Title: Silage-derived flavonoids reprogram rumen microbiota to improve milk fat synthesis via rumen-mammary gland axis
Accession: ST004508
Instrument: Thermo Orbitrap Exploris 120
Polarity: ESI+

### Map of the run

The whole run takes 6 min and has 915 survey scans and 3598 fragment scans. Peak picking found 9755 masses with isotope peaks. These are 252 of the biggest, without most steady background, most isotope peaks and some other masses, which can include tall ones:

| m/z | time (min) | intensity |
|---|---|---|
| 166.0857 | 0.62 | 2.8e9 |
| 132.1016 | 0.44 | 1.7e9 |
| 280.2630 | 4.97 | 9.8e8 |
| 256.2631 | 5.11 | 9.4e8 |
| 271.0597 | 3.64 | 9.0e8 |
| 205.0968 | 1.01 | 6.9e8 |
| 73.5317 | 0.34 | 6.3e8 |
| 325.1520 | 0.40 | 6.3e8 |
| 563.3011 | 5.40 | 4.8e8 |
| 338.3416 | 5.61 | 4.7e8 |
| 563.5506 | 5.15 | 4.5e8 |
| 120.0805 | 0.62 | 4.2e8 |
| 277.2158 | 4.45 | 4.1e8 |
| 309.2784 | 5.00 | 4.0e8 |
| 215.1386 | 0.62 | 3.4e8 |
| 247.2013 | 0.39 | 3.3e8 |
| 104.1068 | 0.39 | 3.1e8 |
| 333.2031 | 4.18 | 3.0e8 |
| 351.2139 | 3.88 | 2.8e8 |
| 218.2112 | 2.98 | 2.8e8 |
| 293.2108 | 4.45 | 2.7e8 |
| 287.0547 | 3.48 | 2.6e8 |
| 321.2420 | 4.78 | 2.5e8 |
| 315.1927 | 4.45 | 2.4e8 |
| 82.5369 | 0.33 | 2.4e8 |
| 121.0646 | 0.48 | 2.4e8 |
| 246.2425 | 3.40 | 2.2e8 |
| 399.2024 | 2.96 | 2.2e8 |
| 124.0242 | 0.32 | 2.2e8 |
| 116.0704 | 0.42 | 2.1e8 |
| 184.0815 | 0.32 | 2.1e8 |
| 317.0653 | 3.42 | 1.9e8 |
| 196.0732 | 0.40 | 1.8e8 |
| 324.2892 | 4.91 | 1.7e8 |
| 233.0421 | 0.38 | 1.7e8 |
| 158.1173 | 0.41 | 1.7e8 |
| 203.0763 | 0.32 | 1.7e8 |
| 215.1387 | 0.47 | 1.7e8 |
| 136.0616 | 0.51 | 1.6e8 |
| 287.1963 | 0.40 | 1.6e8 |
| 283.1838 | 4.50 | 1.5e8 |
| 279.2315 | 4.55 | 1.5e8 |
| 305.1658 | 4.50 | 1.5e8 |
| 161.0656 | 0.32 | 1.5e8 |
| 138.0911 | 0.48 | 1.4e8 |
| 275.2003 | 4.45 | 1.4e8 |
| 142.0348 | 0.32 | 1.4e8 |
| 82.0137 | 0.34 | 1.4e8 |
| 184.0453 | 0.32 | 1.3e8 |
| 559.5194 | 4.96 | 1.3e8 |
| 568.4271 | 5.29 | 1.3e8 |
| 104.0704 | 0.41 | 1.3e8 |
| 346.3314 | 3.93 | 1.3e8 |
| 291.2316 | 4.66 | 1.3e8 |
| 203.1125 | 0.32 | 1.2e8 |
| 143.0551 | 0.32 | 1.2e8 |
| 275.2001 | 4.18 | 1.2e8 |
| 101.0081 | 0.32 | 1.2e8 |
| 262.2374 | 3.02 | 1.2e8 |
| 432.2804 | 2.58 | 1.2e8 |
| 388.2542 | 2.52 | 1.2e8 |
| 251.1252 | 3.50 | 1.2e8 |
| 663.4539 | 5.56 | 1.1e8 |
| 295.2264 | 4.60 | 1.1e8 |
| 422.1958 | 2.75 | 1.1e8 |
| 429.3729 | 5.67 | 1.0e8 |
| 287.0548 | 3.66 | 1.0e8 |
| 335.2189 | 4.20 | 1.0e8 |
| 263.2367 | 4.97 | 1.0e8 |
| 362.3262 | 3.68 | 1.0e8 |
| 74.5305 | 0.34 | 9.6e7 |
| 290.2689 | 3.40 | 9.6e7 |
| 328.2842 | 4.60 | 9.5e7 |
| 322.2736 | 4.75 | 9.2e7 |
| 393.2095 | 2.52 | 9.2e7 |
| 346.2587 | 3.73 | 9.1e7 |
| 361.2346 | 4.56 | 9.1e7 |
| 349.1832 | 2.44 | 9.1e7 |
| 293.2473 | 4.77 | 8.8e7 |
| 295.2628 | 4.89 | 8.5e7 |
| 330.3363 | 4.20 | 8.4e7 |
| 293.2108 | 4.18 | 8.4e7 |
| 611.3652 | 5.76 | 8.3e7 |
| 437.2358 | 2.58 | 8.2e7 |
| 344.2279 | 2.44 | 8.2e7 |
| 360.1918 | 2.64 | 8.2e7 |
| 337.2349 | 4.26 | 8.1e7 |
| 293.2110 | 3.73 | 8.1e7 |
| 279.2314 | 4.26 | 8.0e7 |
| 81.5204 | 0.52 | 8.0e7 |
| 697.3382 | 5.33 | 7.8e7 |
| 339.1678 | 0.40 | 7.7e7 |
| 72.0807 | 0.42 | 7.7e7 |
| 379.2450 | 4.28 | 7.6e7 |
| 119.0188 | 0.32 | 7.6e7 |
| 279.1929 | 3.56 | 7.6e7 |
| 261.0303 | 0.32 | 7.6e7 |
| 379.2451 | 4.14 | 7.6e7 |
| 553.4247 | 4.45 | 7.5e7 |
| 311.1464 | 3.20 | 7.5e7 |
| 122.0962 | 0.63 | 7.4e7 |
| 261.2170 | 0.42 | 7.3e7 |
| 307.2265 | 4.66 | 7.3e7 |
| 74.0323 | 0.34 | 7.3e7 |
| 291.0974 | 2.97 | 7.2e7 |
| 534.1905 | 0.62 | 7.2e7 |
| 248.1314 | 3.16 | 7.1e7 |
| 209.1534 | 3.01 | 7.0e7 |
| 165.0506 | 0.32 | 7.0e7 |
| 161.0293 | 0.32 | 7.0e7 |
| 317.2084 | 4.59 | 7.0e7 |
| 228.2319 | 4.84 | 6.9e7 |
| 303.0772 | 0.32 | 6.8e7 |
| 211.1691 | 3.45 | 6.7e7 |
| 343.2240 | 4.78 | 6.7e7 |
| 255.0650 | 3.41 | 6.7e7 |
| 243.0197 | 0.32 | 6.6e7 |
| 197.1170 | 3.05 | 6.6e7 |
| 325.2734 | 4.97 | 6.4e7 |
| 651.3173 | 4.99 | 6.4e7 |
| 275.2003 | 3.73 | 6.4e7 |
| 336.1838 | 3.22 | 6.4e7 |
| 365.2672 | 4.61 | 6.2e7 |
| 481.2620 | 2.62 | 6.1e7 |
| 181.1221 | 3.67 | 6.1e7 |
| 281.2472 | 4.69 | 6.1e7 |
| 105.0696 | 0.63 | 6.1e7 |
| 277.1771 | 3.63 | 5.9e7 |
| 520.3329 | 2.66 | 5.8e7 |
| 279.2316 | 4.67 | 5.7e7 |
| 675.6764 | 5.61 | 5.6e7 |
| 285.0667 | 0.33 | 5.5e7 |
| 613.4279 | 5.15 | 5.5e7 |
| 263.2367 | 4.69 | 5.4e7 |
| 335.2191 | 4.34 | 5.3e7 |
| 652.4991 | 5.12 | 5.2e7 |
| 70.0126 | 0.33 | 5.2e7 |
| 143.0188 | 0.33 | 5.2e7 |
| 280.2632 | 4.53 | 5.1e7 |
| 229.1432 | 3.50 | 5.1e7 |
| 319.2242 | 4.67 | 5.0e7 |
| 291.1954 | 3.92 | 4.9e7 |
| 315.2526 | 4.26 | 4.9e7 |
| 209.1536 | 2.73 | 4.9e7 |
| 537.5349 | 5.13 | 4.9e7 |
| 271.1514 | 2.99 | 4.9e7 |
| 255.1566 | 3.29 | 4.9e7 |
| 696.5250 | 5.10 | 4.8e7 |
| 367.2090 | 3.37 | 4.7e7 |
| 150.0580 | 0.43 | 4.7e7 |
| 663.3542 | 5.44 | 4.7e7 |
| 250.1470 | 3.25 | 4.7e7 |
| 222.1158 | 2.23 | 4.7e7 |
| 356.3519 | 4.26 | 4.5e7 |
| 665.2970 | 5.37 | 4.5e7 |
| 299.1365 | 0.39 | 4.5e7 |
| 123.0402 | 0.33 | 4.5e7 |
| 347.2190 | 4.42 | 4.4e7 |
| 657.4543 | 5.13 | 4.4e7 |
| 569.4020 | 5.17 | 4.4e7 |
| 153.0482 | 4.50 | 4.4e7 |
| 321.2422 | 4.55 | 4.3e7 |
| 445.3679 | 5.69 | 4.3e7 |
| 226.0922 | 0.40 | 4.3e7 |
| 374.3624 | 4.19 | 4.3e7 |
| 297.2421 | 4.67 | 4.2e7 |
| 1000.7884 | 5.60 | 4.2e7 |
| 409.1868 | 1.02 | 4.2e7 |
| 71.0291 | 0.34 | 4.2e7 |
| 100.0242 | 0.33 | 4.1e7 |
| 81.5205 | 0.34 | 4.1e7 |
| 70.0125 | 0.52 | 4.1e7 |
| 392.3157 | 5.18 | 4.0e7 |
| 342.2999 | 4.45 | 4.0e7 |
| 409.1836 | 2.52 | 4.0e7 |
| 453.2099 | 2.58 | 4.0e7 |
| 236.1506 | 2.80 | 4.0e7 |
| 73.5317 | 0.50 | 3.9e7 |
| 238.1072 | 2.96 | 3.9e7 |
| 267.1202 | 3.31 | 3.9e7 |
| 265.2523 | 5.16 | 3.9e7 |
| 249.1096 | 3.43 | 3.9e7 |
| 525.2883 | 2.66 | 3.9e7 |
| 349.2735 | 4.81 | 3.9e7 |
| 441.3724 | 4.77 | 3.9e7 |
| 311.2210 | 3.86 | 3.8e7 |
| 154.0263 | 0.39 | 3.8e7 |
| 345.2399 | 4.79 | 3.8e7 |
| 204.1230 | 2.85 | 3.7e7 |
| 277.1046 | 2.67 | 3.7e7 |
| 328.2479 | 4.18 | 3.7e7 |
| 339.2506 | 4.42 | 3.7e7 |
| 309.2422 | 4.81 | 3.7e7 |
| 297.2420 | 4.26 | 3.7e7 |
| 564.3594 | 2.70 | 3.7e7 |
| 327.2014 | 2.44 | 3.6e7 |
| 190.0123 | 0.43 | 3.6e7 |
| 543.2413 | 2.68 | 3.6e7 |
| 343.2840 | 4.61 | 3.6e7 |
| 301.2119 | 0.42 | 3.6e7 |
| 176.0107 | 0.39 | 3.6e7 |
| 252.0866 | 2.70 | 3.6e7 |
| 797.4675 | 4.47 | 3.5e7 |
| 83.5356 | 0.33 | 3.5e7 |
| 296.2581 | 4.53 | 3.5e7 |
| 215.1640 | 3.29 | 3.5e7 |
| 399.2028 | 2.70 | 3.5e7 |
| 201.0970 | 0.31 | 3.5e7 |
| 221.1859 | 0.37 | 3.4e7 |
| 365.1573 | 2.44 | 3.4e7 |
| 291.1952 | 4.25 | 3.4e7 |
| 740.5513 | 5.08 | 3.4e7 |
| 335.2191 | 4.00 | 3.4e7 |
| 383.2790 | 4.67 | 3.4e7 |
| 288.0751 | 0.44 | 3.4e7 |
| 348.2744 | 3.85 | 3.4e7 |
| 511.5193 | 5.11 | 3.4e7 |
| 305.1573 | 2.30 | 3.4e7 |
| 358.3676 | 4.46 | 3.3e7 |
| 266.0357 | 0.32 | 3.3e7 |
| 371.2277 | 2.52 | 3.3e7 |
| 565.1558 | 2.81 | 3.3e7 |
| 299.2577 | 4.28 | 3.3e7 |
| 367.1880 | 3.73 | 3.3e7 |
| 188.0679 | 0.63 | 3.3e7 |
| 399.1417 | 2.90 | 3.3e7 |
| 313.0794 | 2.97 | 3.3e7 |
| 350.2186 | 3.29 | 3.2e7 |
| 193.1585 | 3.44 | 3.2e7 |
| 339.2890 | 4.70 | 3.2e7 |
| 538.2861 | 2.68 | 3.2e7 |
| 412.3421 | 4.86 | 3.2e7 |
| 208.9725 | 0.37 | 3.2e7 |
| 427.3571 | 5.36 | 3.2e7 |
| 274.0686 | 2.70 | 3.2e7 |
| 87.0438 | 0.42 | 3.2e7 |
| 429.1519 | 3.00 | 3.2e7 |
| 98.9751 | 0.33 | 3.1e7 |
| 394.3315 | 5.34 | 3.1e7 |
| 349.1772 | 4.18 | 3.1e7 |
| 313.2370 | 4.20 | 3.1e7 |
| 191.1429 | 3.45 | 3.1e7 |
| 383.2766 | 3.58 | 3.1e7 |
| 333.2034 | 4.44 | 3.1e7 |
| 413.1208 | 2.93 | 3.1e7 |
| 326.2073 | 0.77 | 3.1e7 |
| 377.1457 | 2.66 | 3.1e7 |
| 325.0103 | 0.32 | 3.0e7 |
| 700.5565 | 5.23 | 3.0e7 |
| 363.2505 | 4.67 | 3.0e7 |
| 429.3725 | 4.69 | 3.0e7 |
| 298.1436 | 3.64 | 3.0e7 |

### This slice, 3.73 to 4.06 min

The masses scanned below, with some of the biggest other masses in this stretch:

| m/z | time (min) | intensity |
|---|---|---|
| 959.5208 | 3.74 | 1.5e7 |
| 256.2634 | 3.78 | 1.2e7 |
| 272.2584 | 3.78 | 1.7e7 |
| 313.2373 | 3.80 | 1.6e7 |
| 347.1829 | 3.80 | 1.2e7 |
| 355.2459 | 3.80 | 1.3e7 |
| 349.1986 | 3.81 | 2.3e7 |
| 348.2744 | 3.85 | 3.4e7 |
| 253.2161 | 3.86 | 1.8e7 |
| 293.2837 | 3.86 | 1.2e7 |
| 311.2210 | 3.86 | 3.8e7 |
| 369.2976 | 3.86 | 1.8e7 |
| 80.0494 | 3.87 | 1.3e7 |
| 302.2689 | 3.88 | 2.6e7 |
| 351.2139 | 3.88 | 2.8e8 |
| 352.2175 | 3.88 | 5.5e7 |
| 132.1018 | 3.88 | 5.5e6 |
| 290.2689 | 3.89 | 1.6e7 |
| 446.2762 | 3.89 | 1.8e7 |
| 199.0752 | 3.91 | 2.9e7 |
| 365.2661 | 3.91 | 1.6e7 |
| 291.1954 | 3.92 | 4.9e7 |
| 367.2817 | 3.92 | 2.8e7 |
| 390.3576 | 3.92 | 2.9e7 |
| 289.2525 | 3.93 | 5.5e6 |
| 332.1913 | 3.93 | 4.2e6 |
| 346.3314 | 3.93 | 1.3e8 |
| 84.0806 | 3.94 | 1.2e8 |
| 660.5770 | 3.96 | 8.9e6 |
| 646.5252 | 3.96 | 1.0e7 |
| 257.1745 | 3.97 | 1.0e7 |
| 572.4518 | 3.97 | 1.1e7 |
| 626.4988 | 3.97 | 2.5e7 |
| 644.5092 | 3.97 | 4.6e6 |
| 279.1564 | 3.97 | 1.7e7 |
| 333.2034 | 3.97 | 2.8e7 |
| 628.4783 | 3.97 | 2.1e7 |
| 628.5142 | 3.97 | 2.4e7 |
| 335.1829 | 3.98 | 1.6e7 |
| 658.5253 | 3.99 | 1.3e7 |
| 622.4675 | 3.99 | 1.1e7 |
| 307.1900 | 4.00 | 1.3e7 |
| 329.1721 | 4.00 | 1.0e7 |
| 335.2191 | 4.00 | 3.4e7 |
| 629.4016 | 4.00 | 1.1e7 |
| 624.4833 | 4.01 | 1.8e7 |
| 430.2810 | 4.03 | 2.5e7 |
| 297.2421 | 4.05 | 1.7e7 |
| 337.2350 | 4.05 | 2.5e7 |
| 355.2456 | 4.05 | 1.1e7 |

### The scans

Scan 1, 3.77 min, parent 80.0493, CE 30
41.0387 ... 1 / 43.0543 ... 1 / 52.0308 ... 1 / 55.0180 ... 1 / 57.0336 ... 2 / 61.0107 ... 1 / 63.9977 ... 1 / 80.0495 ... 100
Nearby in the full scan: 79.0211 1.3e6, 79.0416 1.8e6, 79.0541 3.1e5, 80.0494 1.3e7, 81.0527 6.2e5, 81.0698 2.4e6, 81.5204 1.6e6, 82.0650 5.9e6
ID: Tentative composition C5H6N+.

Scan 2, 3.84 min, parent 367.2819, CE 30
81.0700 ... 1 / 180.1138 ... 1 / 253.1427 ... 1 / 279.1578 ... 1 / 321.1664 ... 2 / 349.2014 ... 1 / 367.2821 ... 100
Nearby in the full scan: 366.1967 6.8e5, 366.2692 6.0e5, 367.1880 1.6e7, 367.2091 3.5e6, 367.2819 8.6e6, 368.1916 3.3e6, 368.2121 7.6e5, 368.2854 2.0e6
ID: Tentative composition C20H40NaO4+. This scan alone may not settle the call. The spectrum may be mixed.

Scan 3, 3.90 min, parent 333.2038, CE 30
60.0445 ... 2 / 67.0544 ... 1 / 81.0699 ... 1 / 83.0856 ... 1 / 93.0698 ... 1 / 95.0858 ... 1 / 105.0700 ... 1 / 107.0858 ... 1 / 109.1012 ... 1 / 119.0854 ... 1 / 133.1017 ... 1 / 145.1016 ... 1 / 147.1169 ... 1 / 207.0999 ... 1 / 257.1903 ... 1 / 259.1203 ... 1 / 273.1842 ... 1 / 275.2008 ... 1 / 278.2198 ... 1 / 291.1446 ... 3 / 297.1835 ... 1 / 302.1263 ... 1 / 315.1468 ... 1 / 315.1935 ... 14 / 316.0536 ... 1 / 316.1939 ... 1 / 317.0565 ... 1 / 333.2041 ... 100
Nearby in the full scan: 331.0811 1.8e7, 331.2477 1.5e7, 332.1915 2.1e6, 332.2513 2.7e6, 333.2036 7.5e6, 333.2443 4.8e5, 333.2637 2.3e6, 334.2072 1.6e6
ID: C18H30NaO4+; most likely C18H30O4 as [M+Na]+. No structure assigned. Confidence 0.94.
Peak assignments: 67.0544 C5H7+; 81.0699 C6H9+; 83.0856 C6H11+; 93.0698 C7H9+; 95.0858 C7H11+; 105.0700 C8H9+; 107.0858 C8H11+; 109.1012 C8H13+; 119.0854 C9H11+; 133.1017 C10H13+; 145.1016 C11H13+; 147.1169 C11H15+; 207.0999 C10H16NaO3+; 257.1903 C18H25O+; 273.1842 C18H25O2+; 275.2008 C18H27O2+; 315.1935 C18H28NaO3+; 333.2041 C18H30NaO4+ (precursor)

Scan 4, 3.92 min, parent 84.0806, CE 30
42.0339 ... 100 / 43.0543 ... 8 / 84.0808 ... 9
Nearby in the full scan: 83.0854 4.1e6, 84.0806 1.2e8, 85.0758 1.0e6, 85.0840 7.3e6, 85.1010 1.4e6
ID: Ion formula C5H10N+; adduct and structure open. Confidence 0.99. Class: Organonitrogen compounds.
Peak assignments: 42.0339 C2H4N+; 43.0543 C3H7+; 84.0808 C5H10N+ (precursor)

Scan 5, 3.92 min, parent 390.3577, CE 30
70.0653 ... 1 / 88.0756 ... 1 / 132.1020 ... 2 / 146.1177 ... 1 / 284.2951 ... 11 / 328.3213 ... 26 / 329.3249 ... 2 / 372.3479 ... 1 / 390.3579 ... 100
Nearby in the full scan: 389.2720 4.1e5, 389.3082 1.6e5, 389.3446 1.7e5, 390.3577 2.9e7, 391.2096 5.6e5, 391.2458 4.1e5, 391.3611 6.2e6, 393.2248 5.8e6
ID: [M+H]+ of C22H47NO4; a weak lead is CCCCCCCCCCCCCCN(CCOCCO)CCOCCO or something close to it. Confidence 0.52.
Peak assignments: 70.0653 C4H8N+; 88.0756 C4H10NO+; 132.1020 C6H14NO2+; 146.1177 C7H16NO2+; 284.2951 C18H38NO+; 328.3213 C20H42NO2+; 372.3479 C22H46NO3+; 390.3579 C22H48NO4+ (precursor)

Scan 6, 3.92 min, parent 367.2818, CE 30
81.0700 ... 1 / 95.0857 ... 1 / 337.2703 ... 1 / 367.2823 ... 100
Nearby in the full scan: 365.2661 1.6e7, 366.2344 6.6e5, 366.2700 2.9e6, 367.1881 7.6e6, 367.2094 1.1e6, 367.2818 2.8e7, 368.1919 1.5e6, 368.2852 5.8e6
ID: C20H40NaO4+; most likely C20H40O4 as [M+Na]+. No structure assigned. Confidence 0.78.
Peak assignments: 81.0700 C6H9+; 95.0857 C7H11+; 337.2703 C19H38NaO3+; 367.2823 C20H40NaO4+ (precursor)

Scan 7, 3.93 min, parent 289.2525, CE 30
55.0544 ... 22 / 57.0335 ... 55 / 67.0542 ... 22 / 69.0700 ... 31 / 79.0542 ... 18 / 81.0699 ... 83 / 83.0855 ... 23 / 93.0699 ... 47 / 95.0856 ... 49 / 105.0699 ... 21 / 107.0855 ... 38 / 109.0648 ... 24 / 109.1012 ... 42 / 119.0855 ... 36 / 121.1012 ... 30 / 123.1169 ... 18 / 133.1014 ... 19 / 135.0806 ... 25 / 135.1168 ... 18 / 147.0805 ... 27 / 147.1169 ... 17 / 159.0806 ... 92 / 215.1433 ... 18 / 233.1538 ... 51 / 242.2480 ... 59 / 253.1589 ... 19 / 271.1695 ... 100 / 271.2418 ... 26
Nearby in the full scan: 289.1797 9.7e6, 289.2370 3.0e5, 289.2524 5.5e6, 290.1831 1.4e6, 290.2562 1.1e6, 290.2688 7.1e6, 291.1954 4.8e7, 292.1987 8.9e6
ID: C20H33O+; most likely C20H32O as [M+H]+. No structure assigned. Confidence 0.76. The spectrum may be mixed.
Peak assignments: 55.0544 C4H7+; 57.0335 C3H5O+; 67.0542 C5H7+; 69.0700 C5H9+; 79.0542 C6H7+; 81.0699 C6H9+; 83.0855 C6H11+; 93.0699 C7H9+; 95.0856 C7H11+; 105.0699 C8H9+; 107.0855 C8H11+; 109.0648 C7H9O+; 109.1012 C8H13+; 119.0855 C9H11+; 121.1012 C9H13+; 123.1169 C9H15+; 133.1014 C10H13+; 135.0806 C9H11O+; 135.1168 C10H15+; 147.0805 C10H11O+; 147.1169 C11H15+; 271.2418 C20H31+

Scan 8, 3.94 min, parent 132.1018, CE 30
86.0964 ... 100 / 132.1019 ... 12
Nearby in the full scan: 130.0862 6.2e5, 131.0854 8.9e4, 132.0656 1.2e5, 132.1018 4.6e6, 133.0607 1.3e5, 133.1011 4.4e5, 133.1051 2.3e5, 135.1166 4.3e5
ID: C6H14NO2+; most likely C6H13NO2 as [M+H]+. No structure assigned. Confidence 0.99. Class: Carboxylic acids and derivatives.
Peak assignments: 86.0964 C5H12N+; 132.1019 C6H14NO2+ (precursor)
Structure candidates for C6H13NO2 [M+H]+, most likely first: 7% 2-(propylamino)propanoic acid, CCCNC(C)C(=O)O; 7% Leucine, CC(C)CC(N)C(=O)O; 86% something else

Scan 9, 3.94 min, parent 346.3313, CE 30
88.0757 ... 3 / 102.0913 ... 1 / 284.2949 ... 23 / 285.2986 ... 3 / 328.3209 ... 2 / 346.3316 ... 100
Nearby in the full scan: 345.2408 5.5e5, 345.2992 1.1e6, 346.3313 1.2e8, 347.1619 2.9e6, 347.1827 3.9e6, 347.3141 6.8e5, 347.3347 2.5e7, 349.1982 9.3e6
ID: [M+H]+ of C20H43NO3; a weak lead is 2-[2-(2-hydroxyethoxy)ethyl-tetradecylamino]ethanol, CCCCCCCCCCCCCCN(CCO)CCOCCO or something close to it. Confidence 0.53.
Peak assignments: 88.0757 C4H10NO+; 102.0913 C5H12NO+; 284.2949 C18H38NO+; 328.3209 C20H42NO2+; 346.3316 C20H44NO3+ (precursor)

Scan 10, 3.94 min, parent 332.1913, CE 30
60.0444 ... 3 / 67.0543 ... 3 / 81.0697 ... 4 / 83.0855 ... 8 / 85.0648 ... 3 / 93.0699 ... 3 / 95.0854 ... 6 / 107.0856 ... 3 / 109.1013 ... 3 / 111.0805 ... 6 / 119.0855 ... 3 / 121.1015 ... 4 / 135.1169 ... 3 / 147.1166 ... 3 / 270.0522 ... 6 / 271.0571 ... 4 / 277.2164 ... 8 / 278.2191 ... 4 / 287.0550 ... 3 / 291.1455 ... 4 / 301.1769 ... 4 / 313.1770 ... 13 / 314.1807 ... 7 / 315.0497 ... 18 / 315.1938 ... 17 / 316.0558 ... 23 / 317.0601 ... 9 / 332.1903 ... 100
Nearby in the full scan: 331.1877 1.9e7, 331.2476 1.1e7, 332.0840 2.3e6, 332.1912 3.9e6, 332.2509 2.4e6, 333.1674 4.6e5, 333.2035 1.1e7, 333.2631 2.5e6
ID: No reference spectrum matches. No formula scored well. By mass alone: 121.1015 C9H13+, 119.0855 C9H11+, 111.0805 C7H11O+, 109.1013 C8H13+, 107.0856 C8H11+, 95.0854 C7H11+, 93.0699 C7H9+, 85.0648 C5H9O+, 83.0855 C6H11+, 81.0697 C6H9+, 67.0543 C5H7+, 60.0444 C2H6NO+. The spectrum may be mixed.

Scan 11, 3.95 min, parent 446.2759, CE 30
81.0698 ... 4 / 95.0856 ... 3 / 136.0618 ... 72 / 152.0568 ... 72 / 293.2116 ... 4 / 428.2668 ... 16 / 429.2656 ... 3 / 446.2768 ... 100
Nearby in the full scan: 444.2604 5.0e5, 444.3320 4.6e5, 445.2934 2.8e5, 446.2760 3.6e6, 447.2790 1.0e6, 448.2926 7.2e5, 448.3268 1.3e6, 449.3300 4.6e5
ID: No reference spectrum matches. Candidate ion formulas, none certain: C23H36N5O4+, score 0.67. The first would be C23H35N5O4 as [M+H]+. Assuming C23H36N5O4+: peaks explained: 428.2668 C23H34N5O3+, 293.2116 C18H29O3+, 152.0568 C5H6N5O+, 136.0618 C5H6N5+, 95.0856 C7H11+, 81.0698 C6H9+. Mass differences fit H2O to 428.2668.

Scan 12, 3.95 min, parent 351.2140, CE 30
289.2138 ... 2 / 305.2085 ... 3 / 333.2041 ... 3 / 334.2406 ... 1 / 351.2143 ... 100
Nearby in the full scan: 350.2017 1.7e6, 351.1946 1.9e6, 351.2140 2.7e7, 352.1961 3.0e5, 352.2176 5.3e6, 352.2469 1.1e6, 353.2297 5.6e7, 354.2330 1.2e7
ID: Ion formula C18H32NaO5+; adduct and structure open. Confidence 0.98.
Peak assignments: 289.2138 C17H30NaO2+; 305.2085 C17H30NaO3+; 333.2041 C18H30NaO4+; 351.2143 C18H32NaO5+ (precursor)

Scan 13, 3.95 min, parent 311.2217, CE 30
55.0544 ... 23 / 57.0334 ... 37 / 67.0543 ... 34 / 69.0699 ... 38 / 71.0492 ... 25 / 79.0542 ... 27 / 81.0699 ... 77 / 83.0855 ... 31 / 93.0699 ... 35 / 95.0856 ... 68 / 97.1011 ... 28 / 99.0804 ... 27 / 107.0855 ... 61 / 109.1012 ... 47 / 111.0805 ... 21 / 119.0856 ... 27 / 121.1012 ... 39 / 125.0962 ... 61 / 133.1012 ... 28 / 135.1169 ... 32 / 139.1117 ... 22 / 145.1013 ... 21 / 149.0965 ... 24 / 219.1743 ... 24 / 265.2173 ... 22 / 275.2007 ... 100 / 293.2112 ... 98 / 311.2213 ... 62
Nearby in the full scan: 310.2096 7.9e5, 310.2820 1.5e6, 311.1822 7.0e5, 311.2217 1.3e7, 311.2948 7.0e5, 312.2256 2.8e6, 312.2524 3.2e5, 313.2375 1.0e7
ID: Ion formula C18H31O4+; adduct and structure open. Confidence 1.00.
Peak assignments: 55.0544 C4H7+; 57.0334 C3H5O+; 67.0543 C5H7+; 69.0699 C5H9+; 71.0492 C4H7O+; 79.0542 C6H7+; 81.0699 C6H9+; 83.0855 C6H11+; 93.0699 C7H9+; 95.0856 C7H11+; 97.1011 C7H13+; 99.0804 C6H11O+; 107.0855 C8H11+; 109.1012 C8H13+; 111.0805 C7H11O+; 119.0856 C9H11+; 121.1012 C9H13+; 125.0962 C8H13O+; 133.1012 C10H13+; 135.1169 C10H15+; 139.1117 C9H15O+; 145.1013 C11H13+; 149.0965 C10H13O+; 219.1743 C15H23O+; 265.2173 C17H29O2+; 275.2007 C18H27O2+; 293.2112 C18H29O3+; 311.2213 C18H31O4+ (precursor)

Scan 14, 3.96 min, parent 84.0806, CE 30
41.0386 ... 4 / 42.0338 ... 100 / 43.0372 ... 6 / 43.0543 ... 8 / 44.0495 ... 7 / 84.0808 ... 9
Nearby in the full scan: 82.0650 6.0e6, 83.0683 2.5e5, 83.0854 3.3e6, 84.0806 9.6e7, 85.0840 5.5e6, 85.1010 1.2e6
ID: Ion formula C5H10N+; adduct and structure open. Confidence 0.99. Class: Organonitrogen compounds.
Peak assignments: 41.0386 C3H5+; 42.0338 C2H4N+; 43.0543 C3H7+; 44.0495 C2H6N+; 84.0808 C5H10N+ (precursor)

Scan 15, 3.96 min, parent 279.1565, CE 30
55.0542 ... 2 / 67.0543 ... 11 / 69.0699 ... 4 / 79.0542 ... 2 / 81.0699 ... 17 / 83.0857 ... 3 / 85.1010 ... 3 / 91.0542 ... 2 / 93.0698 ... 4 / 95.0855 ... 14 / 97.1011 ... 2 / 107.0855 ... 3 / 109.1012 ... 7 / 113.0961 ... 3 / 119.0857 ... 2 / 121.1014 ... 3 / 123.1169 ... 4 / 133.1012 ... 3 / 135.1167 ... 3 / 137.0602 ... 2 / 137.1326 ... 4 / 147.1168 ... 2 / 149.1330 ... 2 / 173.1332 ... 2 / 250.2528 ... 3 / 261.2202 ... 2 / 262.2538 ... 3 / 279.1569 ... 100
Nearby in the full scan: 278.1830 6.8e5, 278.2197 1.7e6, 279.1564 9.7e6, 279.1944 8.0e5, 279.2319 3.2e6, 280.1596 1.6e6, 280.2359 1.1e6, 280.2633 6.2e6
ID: Tentative composition C14H24NaO4+. Confidence 0.59.
Peak assignments: 55.0542 C4H7+; 67.0543 C5H7+; 69.0699 C5H9+; 79.0542 C6H7+; 81.0699 C6H9+; 83.0857 C6H11+; 85.1010 C6H13+; 91.0542 C7H7+; 93.0698 C7H9+; 95.0855 C7H11+; 97.1011 C7H13+; 107.0855 C8H11+; 109.1012 C8H13+; 113.0961 C7H13O+; 119.0857 C9H11+; 121.1014 C9H13+; 123.1169 C9H15+; 133.1012 C10H13+; 135.1167 C10H15+; 137.0602 C8H9O2+; 137.1326 C10H17+; 147.1168 C11H15+; 149.1330 C11H17+; 173.1332 C13H17+; 279.1569 C14H24NaO4+ (precursor)

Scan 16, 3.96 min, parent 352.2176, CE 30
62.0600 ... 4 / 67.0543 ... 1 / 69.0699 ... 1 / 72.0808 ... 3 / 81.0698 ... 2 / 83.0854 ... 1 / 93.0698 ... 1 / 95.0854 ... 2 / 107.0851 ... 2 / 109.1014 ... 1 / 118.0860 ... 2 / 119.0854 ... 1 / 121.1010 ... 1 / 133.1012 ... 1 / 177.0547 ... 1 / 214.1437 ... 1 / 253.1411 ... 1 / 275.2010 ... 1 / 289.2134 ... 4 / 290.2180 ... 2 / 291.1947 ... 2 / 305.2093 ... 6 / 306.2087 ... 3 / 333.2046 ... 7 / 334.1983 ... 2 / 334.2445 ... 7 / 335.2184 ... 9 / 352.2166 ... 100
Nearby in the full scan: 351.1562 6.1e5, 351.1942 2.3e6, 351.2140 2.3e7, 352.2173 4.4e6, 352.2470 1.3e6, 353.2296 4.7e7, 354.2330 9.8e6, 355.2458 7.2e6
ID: Ion formula C18H32NaO5+; adduct and structure open. What was isolated is the M+1 isotope of that ion.

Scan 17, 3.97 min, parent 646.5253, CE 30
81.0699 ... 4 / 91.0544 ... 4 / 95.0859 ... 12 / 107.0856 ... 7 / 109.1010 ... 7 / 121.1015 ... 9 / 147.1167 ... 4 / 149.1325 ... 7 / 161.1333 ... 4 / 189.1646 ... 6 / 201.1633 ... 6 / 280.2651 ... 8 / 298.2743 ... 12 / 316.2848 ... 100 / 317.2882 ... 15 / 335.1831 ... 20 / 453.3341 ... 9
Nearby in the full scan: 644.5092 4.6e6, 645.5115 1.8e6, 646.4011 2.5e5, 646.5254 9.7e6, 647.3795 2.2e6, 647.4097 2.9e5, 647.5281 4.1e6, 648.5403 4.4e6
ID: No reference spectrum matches. No formula scored well. By mass alone: 149.1325 C11H17+, 121.1015 C9H13+, 109.1010 C8H13+, 107.0856 C8H11+, 95.0859 C7H11+.

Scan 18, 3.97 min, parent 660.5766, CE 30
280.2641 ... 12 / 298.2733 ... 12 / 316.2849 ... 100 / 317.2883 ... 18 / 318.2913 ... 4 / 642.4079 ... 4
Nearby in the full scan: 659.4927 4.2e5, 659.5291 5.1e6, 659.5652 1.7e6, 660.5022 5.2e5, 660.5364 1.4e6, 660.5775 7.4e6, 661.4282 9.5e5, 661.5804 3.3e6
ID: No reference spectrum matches. Candidate ion formulas, none certain: C38H78NO7+, score 0.85. Assuming C38H78NO7+: assigned product ions: 316.2849 C18H38NO3+, 298.2733 C18H36NO2+, 280.2641 C18H34NO+.

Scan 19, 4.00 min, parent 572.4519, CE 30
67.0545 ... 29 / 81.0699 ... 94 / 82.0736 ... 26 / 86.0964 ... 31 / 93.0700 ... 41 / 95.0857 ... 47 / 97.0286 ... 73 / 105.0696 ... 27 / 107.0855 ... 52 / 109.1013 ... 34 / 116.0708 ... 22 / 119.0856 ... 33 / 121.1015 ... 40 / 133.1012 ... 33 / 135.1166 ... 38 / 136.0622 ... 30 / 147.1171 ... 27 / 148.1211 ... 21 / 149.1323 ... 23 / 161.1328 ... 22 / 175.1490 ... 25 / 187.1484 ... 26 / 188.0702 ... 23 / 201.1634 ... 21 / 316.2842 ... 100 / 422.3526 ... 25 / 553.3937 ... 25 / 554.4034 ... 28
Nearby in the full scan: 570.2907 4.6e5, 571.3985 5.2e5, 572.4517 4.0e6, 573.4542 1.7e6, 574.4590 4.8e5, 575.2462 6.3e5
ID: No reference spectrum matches. Candidate ion formulas, none certain: C32H62NO7+, score 0.83. Assuming C32H62NO7+: assigned ions: 316.2842 C18H38NO3+, 201.1634 C15H21+, 188.0702 C11H10NO2+, 187.1484 C14H19+, 175.1490 C13H19+, 161.1328 C12H17+, 149.1323 C11H17+, 147.1171 C11H15+, 135.1166 C10H15+, 133.1012 C10H13+, 121.1015 C9H13+, 119.0856 C9H11+, 109.1013 C8H13+, 107.0855 C8H11+, 105.0696 C8H9+, 97.0286 C5H5O2+, 95.0857 C7H11+, 93.0700 C7H9+, 81.0699 C6H9+, 67.0545 C5H7+.

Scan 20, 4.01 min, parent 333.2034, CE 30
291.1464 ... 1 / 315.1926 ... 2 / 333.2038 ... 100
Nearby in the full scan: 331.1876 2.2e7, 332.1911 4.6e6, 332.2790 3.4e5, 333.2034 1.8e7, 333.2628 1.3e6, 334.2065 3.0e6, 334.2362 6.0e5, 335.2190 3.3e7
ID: Tentative composition C18H30NaO4+. This scan alone may not settle the call. Confidence 0.79.
Peak assignments: 315.1926 C18H28NaO3+; 333.2038 C18H30NaO4+ (precursor)

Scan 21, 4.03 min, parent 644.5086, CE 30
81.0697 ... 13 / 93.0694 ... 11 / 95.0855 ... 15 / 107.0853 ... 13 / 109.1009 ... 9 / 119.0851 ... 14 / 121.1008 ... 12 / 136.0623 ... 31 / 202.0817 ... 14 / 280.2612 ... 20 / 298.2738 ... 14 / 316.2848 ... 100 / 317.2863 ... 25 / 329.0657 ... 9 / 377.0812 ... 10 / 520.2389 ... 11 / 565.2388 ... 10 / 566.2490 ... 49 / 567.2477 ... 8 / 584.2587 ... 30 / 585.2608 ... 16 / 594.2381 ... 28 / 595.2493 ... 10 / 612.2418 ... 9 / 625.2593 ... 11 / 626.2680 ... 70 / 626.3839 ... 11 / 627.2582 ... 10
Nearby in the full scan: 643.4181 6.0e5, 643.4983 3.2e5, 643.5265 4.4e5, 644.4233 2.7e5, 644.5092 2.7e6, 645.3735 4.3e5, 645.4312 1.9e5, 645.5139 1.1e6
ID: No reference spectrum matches. No formula scored well. By mass alone: 121.1008 C9H13+, 119.0851 C9H11+, 109.1009 C8H13+, 107.0853 C8H11+, 95.0855 C7H11+, 93.0694 C7H9+, 81.0697 C6H9+.

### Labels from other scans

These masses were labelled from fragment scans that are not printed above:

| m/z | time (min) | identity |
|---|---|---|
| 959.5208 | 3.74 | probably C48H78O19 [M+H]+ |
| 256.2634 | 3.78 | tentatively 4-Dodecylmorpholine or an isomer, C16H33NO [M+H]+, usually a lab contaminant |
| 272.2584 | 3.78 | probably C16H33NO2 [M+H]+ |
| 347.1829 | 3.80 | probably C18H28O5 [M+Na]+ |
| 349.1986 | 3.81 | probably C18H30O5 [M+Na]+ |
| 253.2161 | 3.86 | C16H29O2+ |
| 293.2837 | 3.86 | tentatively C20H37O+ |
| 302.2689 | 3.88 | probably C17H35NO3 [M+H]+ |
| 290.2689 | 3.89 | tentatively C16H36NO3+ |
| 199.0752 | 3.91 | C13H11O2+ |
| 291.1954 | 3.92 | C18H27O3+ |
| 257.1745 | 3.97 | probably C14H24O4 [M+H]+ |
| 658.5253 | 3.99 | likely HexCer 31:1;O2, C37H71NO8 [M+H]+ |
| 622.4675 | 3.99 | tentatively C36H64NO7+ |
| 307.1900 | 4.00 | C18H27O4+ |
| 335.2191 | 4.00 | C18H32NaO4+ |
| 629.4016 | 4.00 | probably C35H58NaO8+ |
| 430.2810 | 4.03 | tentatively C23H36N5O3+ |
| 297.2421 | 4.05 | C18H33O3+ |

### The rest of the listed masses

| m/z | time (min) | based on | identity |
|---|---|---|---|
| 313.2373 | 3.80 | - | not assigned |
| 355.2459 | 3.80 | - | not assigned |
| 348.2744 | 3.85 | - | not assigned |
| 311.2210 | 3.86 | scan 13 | C18H31O4+ |
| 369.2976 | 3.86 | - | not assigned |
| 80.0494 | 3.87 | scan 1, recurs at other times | tentatively C5H6N+ (perhaps background, or a peak's tail) |
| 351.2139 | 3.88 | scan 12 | C18H32NaO5+ |
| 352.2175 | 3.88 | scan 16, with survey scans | probably an isotope peak of 351.2139 |
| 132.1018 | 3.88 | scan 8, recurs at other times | probably C6H13NO2 [M+H]+ (perhaps background, or a peak's tail) |
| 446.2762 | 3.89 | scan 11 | not assigned |
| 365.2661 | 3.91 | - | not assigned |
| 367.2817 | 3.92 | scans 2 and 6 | probably C20H40O4 [M+Na]+ |
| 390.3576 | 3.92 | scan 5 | tentatively CCCCCCCCCCCCCCN(CCOCCO)CCOCCO or an isomer, C22H47NO4 [M+H]+, usually a lab contaminant |
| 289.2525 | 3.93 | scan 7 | probably C20H32O [M+H]+ (the spectrum may be mixed) |
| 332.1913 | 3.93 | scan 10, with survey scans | probably an isotope peak of 331.1878 |
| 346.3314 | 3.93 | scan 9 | tentatively 2-[2-(2-hydroxyethoxy)ethyl-tetradecylamino]ethanol or an isomer, C20H43NO3 [M+H]+, usually a lab contaminant |
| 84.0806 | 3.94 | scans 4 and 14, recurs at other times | C5H10N+ (perhaps background, or a peak's tail) |
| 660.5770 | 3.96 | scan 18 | not assigned |
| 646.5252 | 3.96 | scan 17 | not assigned |
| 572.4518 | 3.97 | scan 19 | not assigned |
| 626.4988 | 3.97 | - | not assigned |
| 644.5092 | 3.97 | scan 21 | not assigned |
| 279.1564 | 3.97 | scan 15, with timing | probably [M+Na]+ of the molecule that gives 257.1745 (C14H24O4) |
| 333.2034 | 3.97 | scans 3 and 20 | probably C18H30O4 [M+Na]+ |
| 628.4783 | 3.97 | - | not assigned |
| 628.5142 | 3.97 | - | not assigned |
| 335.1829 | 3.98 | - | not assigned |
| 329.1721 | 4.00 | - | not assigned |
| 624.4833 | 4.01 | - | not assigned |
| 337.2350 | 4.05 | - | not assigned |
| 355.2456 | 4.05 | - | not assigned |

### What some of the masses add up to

- At 3.97 min, 2 masses probably come from one molecule, C14H24O4: 257.1745 [M+H]+ and 279.1564 [M+Na]+.